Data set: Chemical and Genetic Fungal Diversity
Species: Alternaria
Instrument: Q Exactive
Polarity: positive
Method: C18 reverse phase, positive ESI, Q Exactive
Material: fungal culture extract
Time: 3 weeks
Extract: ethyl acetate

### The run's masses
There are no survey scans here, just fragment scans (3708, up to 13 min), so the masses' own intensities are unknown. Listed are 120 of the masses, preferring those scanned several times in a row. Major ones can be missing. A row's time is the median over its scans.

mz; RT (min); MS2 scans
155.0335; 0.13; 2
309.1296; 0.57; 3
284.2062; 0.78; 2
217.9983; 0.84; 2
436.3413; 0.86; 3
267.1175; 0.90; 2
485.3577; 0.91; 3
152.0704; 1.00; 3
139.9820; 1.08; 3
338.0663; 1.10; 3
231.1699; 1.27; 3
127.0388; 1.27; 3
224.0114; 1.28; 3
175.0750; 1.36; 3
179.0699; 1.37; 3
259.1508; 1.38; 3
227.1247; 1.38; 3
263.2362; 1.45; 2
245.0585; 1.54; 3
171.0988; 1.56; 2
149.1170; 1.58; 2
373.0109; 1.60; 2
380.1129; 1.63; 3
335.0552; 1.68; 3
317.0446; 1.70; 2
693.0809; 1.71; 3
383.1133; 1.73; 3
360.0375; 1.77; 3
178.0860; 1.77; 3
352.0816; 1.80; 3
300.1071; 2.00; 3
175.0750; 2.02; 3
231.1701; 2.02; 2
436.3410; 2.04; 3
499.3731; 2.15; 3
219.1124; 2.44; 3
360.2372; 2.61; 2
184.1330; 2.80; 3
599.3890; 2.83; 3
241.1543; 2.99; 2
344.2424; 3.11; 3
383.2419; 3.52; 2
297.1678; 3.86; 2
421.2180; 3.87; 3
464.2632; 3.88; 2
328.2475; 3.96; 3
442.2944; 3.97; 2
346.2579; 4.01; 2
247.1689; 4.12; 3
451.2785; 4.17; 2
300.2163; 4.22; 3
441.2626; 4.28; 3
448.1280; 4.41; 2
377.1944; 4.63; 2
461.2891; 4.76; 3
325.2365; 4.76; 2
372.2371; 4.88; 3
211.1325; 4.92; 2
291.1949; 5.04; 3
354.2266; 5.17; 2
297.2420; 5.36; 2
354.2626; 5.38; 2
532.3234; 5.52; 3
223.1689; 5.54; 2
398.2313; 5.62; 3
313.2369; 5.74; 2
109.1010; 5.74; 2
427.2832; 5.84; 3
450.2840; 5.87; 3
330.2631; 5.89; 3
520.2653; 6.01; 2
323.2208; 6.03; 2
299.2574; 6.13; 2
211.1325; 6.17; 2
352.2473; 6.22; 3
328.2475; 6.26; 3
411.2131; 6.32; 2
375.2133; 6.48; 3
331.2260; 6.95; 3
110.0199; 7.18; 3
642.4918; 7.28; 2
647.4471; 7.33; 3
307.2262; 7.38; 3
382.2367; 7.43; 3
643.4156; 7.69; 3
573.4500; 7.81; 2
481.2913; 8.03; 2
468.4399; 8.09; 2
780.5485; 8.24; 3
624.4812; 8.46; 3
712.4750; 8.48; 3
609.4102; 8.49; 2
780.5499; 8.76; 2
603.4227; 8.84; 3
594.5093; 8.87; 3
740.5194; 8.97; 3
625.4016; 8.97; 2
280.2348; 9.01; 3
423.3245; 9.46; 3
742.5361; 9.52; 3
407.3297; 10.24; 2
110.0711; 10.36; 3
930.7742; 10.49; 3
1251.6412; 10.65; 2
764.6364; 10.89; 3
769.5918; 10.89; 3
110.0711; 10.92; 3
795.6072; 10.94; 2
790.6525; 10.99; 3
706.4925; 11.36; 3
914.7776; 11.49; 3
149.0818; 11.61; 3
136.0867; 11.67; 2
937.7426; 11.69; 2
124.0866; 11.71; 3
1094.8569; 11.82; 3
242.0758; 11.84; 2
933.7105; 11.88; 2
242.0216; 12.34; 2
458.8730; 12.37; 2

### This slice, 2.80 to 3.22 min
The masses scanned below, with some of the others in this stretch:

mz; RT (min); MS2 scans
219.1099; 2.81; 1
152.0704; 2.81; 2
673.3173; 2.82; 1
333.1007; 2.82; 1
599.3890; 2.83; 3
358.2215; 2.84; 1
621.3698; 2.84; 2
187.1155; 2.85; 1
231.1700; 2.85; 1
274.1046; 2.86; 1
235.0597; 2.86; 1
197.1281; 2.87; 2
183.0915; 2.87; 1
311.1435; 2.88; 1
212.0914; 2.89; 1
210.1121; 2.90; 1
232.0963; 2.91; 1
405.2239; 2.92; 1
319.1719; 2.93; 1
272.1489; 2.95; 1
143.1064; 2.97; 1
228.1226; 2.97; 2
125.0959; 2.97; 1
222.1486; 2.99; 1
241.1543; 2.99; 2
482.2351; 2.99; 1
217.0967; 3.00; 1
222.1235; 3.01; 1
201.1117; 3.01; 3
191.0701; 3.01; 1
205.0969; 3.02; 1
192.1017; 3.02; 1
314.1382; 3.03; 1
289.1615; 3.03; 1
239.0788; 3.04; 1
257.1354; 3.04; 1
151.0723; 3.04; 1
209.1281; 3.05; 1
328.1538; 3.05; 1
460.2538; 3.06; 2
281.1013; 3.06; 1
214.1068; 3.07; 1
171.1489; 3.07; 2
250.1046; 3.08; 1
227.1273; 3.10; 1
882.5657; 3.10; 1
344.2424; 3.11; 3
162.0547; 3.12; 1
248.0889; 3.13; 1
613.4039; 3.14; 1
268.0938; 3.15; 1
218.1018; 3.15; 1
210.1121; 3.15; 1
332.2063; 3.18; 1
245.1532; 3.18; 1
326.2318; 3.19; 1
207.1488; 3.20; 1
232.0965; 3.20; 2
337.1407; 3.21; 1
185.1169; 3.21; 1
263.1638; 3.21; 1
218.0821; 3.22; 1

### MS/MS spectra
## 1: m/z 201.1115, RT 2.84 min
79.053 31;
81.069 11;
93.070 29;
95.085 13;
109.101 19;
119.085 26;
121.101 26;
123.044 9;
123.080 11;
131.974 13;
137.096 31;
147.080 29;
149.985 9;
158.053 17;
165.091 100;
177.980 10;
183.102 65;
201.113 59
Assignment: Ion formula C10H17O4+; adduct and structure open. Confidence 1.00.
Peak formulas, by exact mass:
m/z 79.053 C6H7+
m/z 81.069 C6H9+
m/z 93.070 C7H9+
m/z 95.085 C7H11+
m/z 109.101 C8H13+ (loss of C2H4O4)
m/z 119.085 C9H11+
m/z 123.044 C7H7O2+
m/z 123.080 C8H11O+ (loss of C2H6O3)
m/z 137.096 C9H13O+ (loss of CH2O2 + H2O)
m/z 147.080 C10H11O+ (loss of 3 H2O)
m/z 165.091 C10H13O2+ (loss of 2 H2O)
m/z 183.102 C10H15O3+ (loss of H2O)
m/z 201.113 C10H17O4+ precursor

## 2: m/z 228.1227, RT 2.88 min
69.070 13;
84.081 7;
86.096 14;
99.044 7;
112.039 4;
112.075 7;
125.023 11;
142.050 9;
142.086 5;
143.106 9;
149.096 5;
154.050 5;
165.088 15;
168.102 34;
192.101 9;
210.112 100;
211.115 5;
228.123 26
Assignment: C11H18NO4+; most likely C11H17NO4 as [M+H]+. No structure assigned. Confidence 0.81.
Peak formulas, by exact mass:
m/z 69.070 C5H9+
m/z 84.081 C5H10N+
m/z 86.096 C5H12N+
m/z 99.044 C5H7O2+
m/z 112.039 C5H6NO2+
m/z 112.075 C6H10NO+
m/z 125.023 C6H5O3+
m/z 142.050 C6H8NO3+ (loss of C5H10O)
m/z 142.086 C7H12NO2+ (loss of C4H6O2)
m/z 143.106 C8H15O2+ (loss of C3H3NO2)
m/z 149.096 C10H13O+ (loss of CH5NO3)
m/z 154.050 C7H8NO3+ (loss of C4H10O)
m/z 168.102 C9H14NO2+ (loss of C2H4O2)
m/z 192.101 C11H14NO2+ (loss of 2 H2O)
m/z 210.112 C11H16NO3+ (loss of H2O)
m/z 228.123 C11H18NO4+ precursor

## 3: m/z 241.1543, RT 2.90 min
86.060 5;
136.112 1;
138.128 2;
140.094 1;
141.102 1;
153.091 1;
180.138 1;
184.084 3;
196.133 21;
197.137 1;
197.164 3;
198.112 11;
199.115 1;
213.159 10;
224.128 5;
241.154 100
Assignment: Ion formula C12H21N2O3+; adduct and structure open. Confidence 0.98. Class: Carboxylic acids and derivatives.
Peak formulas, by exact mass:
m/z 86.060 C4H8NO+
m/z 138.128 C9H16N+
m/z 141.102 C7H13N2O+
m/z 184.084 C8H12N2O3+•
m/z 196.133 C11H18NO2+ (loss of CH3NO)
m/z 197.164 C11H21N2O+ (loss of CO2)
m/z 198.112 C10H16NO3+ (loss of C2H5N)
m/z 213.159 C11H21N2O2+ (loss of CO)
m/z 224.128 C12H18NO3+ (loss of NH3)
m/z 241.154 C12H21N2O3+ precursor

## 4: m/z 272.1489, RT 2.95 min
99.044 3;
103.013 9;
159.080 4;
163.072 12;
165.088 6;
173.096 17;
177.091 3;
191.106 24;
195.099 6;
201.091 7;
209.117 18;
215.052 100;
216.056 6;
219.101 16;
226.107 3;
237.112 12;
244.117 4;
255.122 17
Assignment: Best ion formula, uncertain: C13H22NO5+. Another ion of the same compound would help confirm this.

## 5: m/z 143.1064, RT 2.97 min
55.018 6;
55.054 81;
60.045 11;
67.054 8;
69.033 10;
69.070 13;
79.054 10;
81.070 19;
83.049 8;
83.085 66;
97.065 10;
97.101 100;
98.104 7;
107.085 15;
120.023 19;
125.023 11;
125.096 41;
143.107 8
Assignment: C8H15O2+; most likely C8H14O2 as [M+H]+. No structure assigned. Confidence 0.80.
Possible structures for C8H14O2 [M+H]+ (probability):
gamma-Octanolactone, CCCCC1CCC(=O)O1 (7%)
CCCC1CCCC(=O)O1 (6%)
6-ethyl-4-methyloxan-2-one, CCC1CC(C)CC(=O)O1 (4%)
5-butan-2-yloxolan-2-one, CCC(C)C1CCC(=O)O1 (3%)
not listed (80%)
Peak formulas, by exact mass:
m/z 55.018 C3H3O+ (loss of C5H12O)
m/z 55.054 C4H7+ (loss of C4H8O2)
m/z 67.054 C5H7+ (loss of C3H8O2)
m/z 69.033 C4H5O+ (loss of C4H10O)
m/z 69.070 C5H9+ (loss of C3H6O2)
m/z 79.054 C6H7+
m/z 81.070 C6H9+ (loss of C2H6O2)
m/z 83.049 C5H7O+ (loss of C3H8O)
m/z 83.085 C6H11+ (loss of C2H4O2)
m/z 97.065 C6H9O+ (loss of C2H6O)
m/z 97.101 C7H13+ (loss of CH2O2)
m/z 107.085 C8H11+ (loss of 2 H2O)
m/z 125.096 C8H13O+ (loss of H2O)
m/z 143.107 C8H15O2+ precursor

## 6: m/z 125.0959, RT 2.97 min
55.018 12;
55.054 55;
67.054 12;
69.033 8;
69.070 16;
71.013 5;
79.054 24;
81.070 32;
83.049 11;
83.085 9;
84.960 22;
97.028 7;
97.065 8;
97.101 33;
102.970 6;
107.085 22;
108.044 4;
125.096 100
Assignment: Comes out with scan 5, and together they fit one molecule, C8H14O2, as [M+H]+ there and [M+H-H2O]+ here. So this ion is probably C8H13O+.
Peak formulas, by exact mass:
m/z 55.018 C3H3O+ (loss of C5H10)
m/z 55.054 C4H7+ (loss of C4H6O)
m/z 67.054 C5H7+ (loss of C3H6O)
m/z 69.033 C4H5O+ (loss of C4H8)
m/z 69.070 C5H9+ (loss of C3H4O)
m/z 79.054 C6H7+ (loss of C2H6O)
m/z 81.070 C6H9+ (loss of C2H4O)
m/z 83.049 C5H7O+ (loss of C3H6)
m/z 83.085 C6H11+ (loss of C2H2O)
m/z 97.065 C6H9O+ (loss of C2H4)
m/z 97.101 C7H13+ (loss of CO)
m/z 107.085 C8H11+ (loss of H2O)
m/z 125.096 C8H13O+ precursor

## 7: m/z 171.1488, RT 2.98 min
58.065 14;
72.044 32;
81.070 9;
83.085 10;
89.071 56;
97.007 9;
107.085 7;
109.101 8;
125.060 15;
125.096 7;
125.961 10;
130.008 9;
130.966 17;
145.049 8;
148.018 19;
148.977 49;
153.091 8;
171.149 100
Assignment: C9H19N2O+; most likely C9H18N2O as [M+H]+. No structure assigned.

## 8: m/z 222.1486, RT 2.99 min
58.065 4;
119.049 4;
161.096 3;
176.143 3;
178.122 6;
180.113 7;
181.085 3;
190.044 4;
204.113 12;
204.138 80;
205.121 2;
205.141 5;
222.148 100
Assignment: Ion formula C13H20NO2+; adduct and structure open. Confidence 0.99.
Peak formulas, by exact mass:
m/z 58.065 C3H8N+
m/z 119.049 C8H7O+
m/z 161.096 C11H13O+ (loss of C2H7NO)
m/z 178.122 C11H16NO+ (loss of C2H4O)
m/z 204.113 C13H16O2+•
m/z 204.138 C13H18NO+ (loss of H2O)
m/z 222.148 C13H20NO2+ precursor

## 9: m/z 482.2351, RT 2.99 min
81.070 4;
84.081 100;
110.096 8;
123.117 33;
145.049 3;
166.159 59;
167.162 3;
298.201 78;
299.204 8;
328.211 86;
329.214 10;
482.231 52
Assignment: Candidate ion formulas, none certain: C22H37NNaO9+, score 0.21. Fragments with one fitting formula: 166.159 C11H20N+, 123.117 C9H15+, 110.096 C7H12N+, 84.081 C5H10N+. Often a marker: 84.081 (lysine or pipecolate immonium); isomers are possible.

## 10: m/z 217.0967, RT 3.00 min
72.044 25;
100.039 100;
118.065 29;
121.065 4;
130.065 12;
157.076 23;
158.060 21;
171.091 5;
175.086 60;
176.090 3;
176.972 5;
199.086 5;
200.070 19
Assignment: [M+H]+ of C12H12N2O2; best candidate, uncertain: N-Acetyl-beta-oxotryptamine, CC(=O)NCC(=O)c1c[nH]c2ccccc12. Confidence 0.70. Class: Indoles and derivatives.
Possible structures for C12H12N2O2 [M+H]+ (probability):
N-Acetyl-beta-oxotryptamine, CC(=O)NCC(=O)c1c[nH]c2ccccc12 (70%)
N-[(1S)-1-(1H-indol-3-yl)-2-oxoethyl]acetamide, CC(=O)NC(C=O)c1c[nH]c2ccccc12 (4%)
not listed (26%)
Peak formulas, by exact mass:
m/z 72.044 C3H6NO+
m/z 100.039 C4H6NO2+
m/z 118.065 C8H8N+ (loss of C4H5NO2)
m/z 121.065 C8H9O+ (loss of C4H4N2O)
m/z 130.065 C9H8N+ (loss of C3H5NO2)
m/z 157.076 C10H9N2+ (loss of C2H4O2)
m/z 158.060 C10H8NO+ (loss of C2H5NO)
m/z 171.091 C11H11N2+ (loss of CH2O2)
m/z 175.086 C10H11N2O+ (loss of C2H2O)
m/z 199.086 C12H11N2O+ (loss of H2O)
m/z 200.070 C12H10NO2+ (loss of NH3)

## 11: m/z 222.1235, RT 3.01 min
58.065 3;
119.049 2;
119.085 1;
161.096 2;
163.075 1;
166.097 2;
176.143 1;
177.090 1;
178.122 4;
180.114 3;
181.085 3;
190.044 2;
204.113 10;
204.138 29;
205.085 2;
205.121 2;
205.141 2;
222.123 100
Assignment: Best ion formula, uncertain: C11H16N3O2+. Another ion of the same compound would help confirm this.

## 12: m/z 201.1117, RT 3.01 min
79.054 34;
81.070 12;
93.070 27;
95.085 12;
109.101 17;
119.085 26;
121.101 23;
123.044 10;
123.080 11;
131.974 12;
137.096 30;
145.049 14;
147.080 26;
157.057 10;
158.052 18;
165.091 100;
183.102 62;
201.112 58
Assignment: Ion formula C10H17O4+; adduct and structure open. Confidence 1.00.
Peak formulas, by exact mass:
m/z 79.054 C6H7+
m/z 81.070 C6H9+
m/z 93.070 C7H9+
m/z 95.085 C7H11+
m/z 109.101 C8H13+ (loss of C2H4O4)
m/z 119.085 C9H11+
m/z 123.044 C7H7O2+
m/z 123.080 C8H11O+ (loss of C2H6O3)
m/z 137.096 C9H13O+ (loss of CH2O2 + H2O)
m/z 145.049 C6H9O4+ (loss of C4H8)
m/z 147.080 C10H11O+ (loss of 3 H2O)
m/z 165.091 C10H13O2+ (loss of 2 H2O)
m/z 183.102 C10H15O3+ (loss of H2O)
m/z 201.112 C10H17O4+ precursor

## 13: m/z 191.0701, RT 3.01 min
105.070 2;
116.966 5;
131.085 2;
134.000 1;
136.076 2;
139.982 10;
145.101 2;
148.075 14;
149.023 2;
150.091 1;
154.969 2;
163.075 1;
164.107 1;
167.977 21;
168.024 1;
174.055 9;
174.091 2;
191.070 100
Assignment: Best ion formula, uncertain: C11H11O3+. A better scan would help confirm this.

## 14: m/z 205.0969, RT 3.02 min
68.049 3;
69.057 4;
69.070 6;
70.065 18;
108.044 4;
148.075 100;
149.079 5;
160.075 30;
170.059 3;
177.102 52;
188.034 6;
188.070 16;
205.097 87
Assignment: C11H13N2O2+; most likely C11H12N2O2 as [M+H]+. No structure assigned. Confidence 0.93.
Peak formulas, by exact mass:
m/z 69.070 C5H9+
m/z 70.065 C4H8N+
m/z 148.075 C9H10NO+ (loss of C2H3NO)
m/z 160.075 C10H10NO+ (loss of CH3NO)
m/z 177.102 C10H13N2O+ (loss of CO)
m/z 188.070 C11H10NO2+ (loss of NH3)
m/z 205.097 C11H13N2O2+ precursor

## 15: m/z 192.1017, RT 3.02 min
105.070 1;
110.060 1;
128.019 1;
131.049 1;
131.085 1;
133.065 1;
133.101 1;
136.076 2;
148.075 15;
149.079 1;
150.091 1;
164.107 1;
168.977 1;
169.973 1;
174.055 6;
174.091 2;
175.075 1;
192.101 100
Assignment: Ion formula C11H14NO2+; adduct and structure open. Confidence 1.00.
Peak formulas, by exact mass:
m/z 105.070 C8H9+ (loss of C3H5NO2)
m/z 131.049 C9H7O+ (loss of C2H7NO)
m/z 131.085 C10H11+ (loss of CH3NO2)
m/z 133.065 C9H9O+ (loss of C2H5NO)
m/z 136.076 C8H10NO+ (loss of C3H4O)
m/z 148.075 C9H10NO+ (loss of C2H4O)
m/z 150.091 C9H12NO+ (loss of C2H2O)
m/z 164.107 C10H14NO+ (loss of CO)
m/z 174.091 C11H12NO+ (loss of H2O)
m/z 175.075 C11H11O2+ (loss of NH3)
m/z 192.101 C11H14NO2+ precursor

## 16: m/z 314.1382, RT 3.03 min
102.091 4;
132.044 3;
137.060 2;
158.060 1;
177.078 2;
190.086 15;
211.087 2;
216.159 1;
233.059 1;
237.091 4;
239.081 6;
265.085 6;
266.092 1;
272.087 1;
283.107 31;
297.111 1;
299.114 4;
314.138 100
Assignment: C18H20NO4+; most likely C18H19NO4 as [M+H]+. No structure assigned.

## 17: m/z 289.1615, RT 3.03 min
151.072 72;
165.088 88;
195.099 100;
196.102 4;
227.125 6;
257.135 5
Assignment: [M+H]+ of C10H20N6O4; best candidate, uncertain: COCN(CO)c1nc(N)nc(N(COC)COC)n1. Confidence 0.50. Class: Organooxygen compounds.
Possible structures for C10H20N6O4 [M+H]+ (probability):
COCN(CO)c1nc(N)nc(N(COC)COC)n1 (50%)
COCNc1nc(NCOC)nc(N(CO)COC)n1 (13%)
not listed (37%)
Peak formulas, by exact mass:
m/z 195.099 C7H11N6O+
m/z 227.125 C8H15N6O2+ (loss of C2H6O2)
m/z 257.135 C9H17N6O3+ (loss of CH4O)

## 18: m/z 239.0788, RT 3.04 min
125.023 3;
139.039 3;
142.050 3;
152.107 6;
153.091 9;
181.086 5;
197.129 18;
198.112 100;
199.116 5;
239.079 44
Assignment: Comes out with scan 10, and the two masses fit one molecule, C12H12N2O2, as [M+H]+ there and [M+Na]+ here. So this ion is probably C12H12N2NaO2+.

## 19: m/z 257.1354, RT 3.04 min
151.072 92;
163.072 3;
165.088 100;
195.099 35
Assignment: Best ion formula, uncertain: C9H17N6O3+. Confidence 0.64.
Possible structures for C9H16N6O3 [M+H]+ (probability):
COCNc1nc(NCC=O)nc(NCOC)n1 (11%)
N-[4,6-bis(methoxymethylamino)-1,3,5-triazin-2-yl]acetamide, COCNc1nc(NCOC)nc(NC(C)=O)n1 (5%)
not listed (84%)
Peak formulas, by exact mass:
m/z 165.088 C6H9N6+ (loss of C3H8O3)
m/z 195.099 C7H11N6O+ (loss of C2H6O2)

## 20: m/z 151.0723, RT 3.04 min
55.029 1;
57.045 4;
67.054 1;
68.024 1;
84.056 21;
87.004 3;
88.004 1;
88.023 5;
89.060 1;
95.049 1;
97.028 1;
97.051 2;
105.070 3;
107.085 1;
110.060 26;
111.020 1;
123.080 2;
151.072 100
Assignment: Fragments with one fitting formula: 110.060 C6H8NO+, 97.051 C3H5N4+, 95.049 C6H7O+, 84.056 C3H6N3+, 67.054 C5H7+, 57.045 C2H5N2+.

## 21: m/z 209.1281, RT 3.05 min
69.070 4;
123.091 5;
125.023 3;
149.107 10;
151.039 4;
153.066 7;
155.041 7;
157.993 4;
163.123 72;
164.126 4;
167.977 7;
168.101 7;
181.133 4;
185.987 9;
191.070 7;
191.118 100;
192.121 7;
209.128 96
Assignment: Ion formula C11H17N2O2+; adduct and structure open. Confidence 0.99.
Peak formulas, by exact mass:
m/z 123.091 C7H11N2+ (loss of C4H6O2)
m/z 149.107 C9H13N2+ (loss of C2H4O2)
m/z 153.066 C7H9N2O2+ (loss of C4H8)
m/z 163.123 C10H15N2+ (loss of CH2O2)
m/z 168.101 C9H14NO2+ (loss of C2H3N)
m/z 191.118 C11H15N2O+ (loss of H2O)
m/z 209.128 C11H17N2O2+ precursor

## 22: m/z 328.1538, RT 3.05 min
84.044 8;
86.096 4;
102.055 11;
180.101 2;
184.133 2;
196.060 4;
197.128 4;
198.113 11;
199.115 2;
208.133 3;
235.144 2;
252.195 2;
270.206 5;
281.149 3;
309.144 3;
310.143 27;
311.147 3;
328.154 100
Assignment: Ion formula C19H22NO4+; adduct and structure open. Confidence 0.97.
Possible structures for C19H21NO4 [M+H]+ (probability):
Naloxone, C=CCN1CCC23c4c5ccc(O)c4OC2C(=O)CCC3(O)C1C5 (12%)
not listed (88%)
Peak formulas, by exact mass:
m/z 84.044 C4H6NO+
m/z 86.096 C5H12N+
m/z 102.055 C4H8NO2+
m/z 180.101 C10H14NO2+
m/z 196.060 C9H10NO4+
m/z 198.113 C10H16NO3+
m/z 208.133 C12H18NO2+
m/z 310.143 C19H20NO3+ (loss of H2O)
m/z 328.154 C19H22NO4+ precursor

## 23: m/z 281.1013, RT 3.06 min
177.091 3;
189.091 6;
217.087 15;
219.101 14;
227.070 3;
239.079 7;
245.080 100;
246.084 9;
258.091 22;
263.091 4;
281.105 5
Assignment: C14H17O6+; most likely C14H16O6 as [M+H]+. No structure assigned. Confidence 0.96.
Peak formulas, by exact mass:
m/z 189.091 C12H13O2+ (loss of C2H4O4)
m/z 219.101 C13H15O3+ (loss of CH2O3)
m/z 245.080 C14H13O4+ (loss of 2 H2O)
m/z 263.091 C14H15O5+ (loss of H2O)

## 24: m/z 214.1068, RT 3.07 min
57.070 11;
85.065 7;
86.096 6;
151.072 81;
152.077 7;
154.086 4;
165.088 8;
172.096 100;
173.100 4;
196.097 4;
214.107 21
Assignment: Ion formula C10H16NO4+; adduct and structure open. Confidence 1.00.
Peak formulas, by exact mass:
m/z 57.070 C4H9+
m/z 85.065 C5H9O+
m/z 86.096 C5H12N+
m/z 172.096 C8H14NO3+ (loss of C2H2O)
m/z 214.107 C10H16NO4+ precursor

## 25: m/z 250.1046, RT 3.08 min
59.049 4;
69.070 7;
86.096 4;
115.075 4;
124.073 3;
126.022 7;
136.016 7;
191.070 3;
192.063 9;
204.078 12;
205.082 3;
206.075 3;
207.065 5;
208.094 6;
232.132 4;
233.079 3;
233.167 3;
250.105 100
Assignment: Best ion formula, uncertain: C11H17NNaO4+. A better scan would help confirm this. Confidence 0.79.
Peak formulas, by exact mass:
m/z 59.049 C3H7O+
m/z 69.070 C5H9+
m/z 86.096 C5H12N+
m/z 115.075 C6H11O2+
m/z 124.073 C5H11NNaO+
m/z 191.070 C11H11O3+
m/z 192.063 C8H11NNaO3+ (loss of C3H6O)
m/z 208.094 C9H15NNaO3+ (loss of C2H2O)
m/z 250.105 C11H17NNaO4+ precursor

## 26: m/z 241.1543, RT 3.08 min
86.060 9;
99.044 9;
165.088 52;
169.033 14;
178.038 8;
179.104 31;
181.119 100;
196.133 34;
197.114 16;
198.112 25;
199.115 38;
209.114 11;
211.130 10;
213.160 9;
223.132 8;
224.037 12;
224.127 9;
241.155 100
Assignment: Best ion formula, uncertain: C12H21N2O3+. Much of the strong signal is not assigned to this ion.

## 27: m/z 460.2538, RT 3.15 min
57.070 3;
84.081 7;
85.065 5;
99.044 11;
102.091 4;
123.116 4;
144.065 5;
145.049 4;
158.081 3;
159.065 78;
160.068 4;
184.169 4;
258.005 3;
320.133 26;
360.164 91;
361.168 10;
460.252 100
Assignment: C22H38NO9+; most likely C22H37NO9 as [M+H]+. No structure assigned. Confidence 0.80.
Possible structures for C22H37NO9 [M+H]+ (probability):
COC(=O)CCC(=O)OCCOC(=O)CCC(=O)OCCN1C(C)(C)CC(O)CC1(C)C (in silico) (18%)
not listed (82%)
Peak formulas, by exact mass:
m/z 84.081 C5H10N+
m/z 85.065 C5H9O+
m/z 99.044 C5H7O2+
m/z 102.091 C5H12NO+
m/z 123.116 C9H15+
m/z 144.065 C6H10NO3+
m/z 159.065 C7H11O4+
m/z 184.169 C11H22NO+
m/z 320.133 C13H22NO8+
m/z 360.164 C16H26NO8+
m/z 460.252 C22H38NO9+ precursor

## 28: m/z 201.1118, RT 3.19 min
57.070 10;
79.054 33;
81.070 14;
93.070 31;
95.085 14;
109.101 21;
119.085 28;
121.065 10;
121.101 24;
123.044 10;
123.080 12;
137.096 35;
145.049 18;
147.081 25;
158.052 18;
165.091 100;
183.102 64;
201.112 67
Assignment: Ion formula C10H17O4+; adduct and structure open. Confidence 1.00.
Peak formulas, by exact mass:
m/z 57.070 C4H9+
m/z 79.054 C6H7+
m/z 81.070 C6H9+
m/z 93.070 C7H9+
m/z 95.085 C7H11+
m/z 109.101 C8H13+ (loss of C2H4O4)
m/z 119.085 C9H11+
m/z 121.065 C8H9O+
m/z 123.044 C7H7O2+
m/z 123.080 C8H11O+ (loss of C2H6O3)
m/z 137.096 C9H13O+ (loss of CH2O2 + H2O)
m/z 145.049 C6H9O4+ (loss of C4H8)
m/z 147.081 C10H11O+ (loss of 3 H2O)
m/z 165.091 C10H13O2+ (loss of 2 H2O)
m/z 183.102 C10H15O3+ (loss of H2O)
m/z 201.112 C10H17O4+ precursor

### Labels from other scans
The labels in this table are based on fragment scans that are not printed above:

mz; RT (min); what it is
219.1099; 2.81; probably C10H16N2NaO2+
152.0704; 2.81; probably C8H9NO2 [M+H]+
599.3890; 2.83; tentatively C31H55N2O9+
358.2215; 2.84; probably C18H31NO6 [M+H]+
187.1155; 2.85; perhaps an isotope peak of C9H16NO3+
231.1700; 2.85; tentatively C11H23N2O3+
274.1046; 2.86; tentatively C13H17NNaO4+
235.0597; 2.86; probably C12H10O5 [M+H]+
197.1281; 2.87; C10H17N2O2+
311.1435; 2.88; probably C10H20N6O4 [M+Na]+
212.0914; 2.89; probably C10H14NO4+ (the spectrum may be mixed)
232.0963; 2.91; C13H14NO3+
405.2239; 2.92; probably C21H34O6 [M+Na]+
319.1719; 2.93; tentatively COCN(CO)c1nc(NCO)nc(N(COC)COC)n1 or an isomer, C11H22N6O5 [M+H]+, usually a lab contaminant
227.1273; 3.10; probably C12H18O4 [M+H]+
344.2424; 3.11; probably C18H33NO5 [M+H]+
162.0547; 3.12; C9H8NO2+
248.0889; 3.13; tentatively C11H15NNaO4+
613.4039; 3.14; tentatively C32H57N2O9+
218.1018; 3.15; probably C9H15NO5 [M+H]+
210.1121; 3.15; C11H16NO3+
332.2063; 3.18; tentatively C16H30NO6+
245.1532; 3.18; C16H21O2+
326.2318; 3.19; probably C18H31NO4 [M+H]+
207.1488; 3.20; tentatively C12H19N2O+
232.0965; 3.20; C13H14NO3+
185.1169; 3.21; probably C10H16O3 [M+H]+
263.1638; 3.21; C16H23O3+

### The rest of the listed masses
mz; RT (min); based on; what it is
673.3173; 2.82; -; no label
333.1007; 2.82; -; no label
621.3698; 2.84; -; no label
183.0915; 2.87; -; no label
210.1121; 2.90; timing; probably [M+H-H2O]+ of the molecule that gives 228.1226 (C11H17NO4)
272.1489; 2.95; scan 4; tentatively C13H22NO5+
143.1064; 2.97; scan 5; probably C8H14O2 [M+H]+
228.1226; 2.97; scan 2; probably C11H17NO4 [M+H]+
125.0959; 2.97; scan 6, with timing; probably [M+H-H2O]+ of the molecule that gives 143.1064 (C8H14O2)
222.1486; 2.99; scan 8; C13H20NO2+
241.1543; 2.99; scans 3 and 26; C12H21N2O3+
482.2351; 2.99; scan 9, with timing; probably [M+Na]+ of the molecule that gives 460.2538 (C22H37NO9)
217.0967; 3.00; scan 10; tentatively N-Acetyl-beta-oxotryptamine, C12H12N2O2 [M+H]+
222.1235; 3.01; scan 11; tentatively C11H16N3O2+
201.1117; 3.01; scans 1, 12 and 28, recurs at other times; C10H17O4+ (perhaps background, or a peak's tail)
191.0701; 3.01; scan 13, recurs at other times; tentatively C11H11O3+ (perhaps background, or a peak's tail)
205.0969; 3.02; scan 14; probably C11H12N2O2 [M+H]+
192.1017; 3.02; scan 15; C11H14NO2+
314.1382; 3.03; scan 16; probably C18H19NO4 [M+H]+
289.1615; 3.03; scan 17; tentatively COCN(CO)c1nc(N)nc(N(COC)COC)n1, C10H20N6O4 [M+H]+, usually a lab contaminant
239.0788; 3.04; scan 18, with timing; probably [M+Na]+ of the molecule that gives 217.0967 (tentatively N-Acetyl-beta-oxotryptamine)
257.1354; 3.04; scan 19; tentatively C9H17N6O3+
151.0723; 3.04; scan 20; no label
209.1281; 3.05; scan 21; C11H17N2O2+
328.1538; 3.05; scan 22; C19H22NO4+
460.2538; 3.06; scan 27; probably C22H37NO9 [M+H]+
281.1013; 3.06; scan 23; probably C14H16O6 [M+H]+
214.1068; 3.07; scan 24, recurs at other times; C10H16NO4+ (perhaps background, or a peak's tail)
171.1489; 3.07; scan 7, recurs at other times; probably C9H18N2O [M+H]+ (perhaps background, or a peak's tail)
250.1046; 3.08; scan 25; tentatively C11H17NNaO4+
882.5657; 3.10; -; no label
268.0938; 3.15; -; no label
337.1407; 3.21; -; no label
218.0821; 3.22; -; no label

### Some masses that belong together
- At 2.97 min, 2 masses probably come from one molecule, C8H14O2: 143.1064 [M+H]+ and 125.0959 [M+H-H2O]+.
- At 2.97 min, 2 masses probably come from one molecule, C11H17NO4: 228.1226 [M+H]+ and 210.1121 [M+H-H2O]+.
- At 3.00 min, 2 masses probably come from one molecule, tentatively N-Acetyl-beta-oxotryptamine (C12H12N2O2): 217.0967 [M+H]+ and 239.0788 [M+Na]+.
- At 3.06 min, 2 masses probably come from one molecule, C22H37NO9: 460.2538 [M+H]+ and 482.2351 [M+Na]+.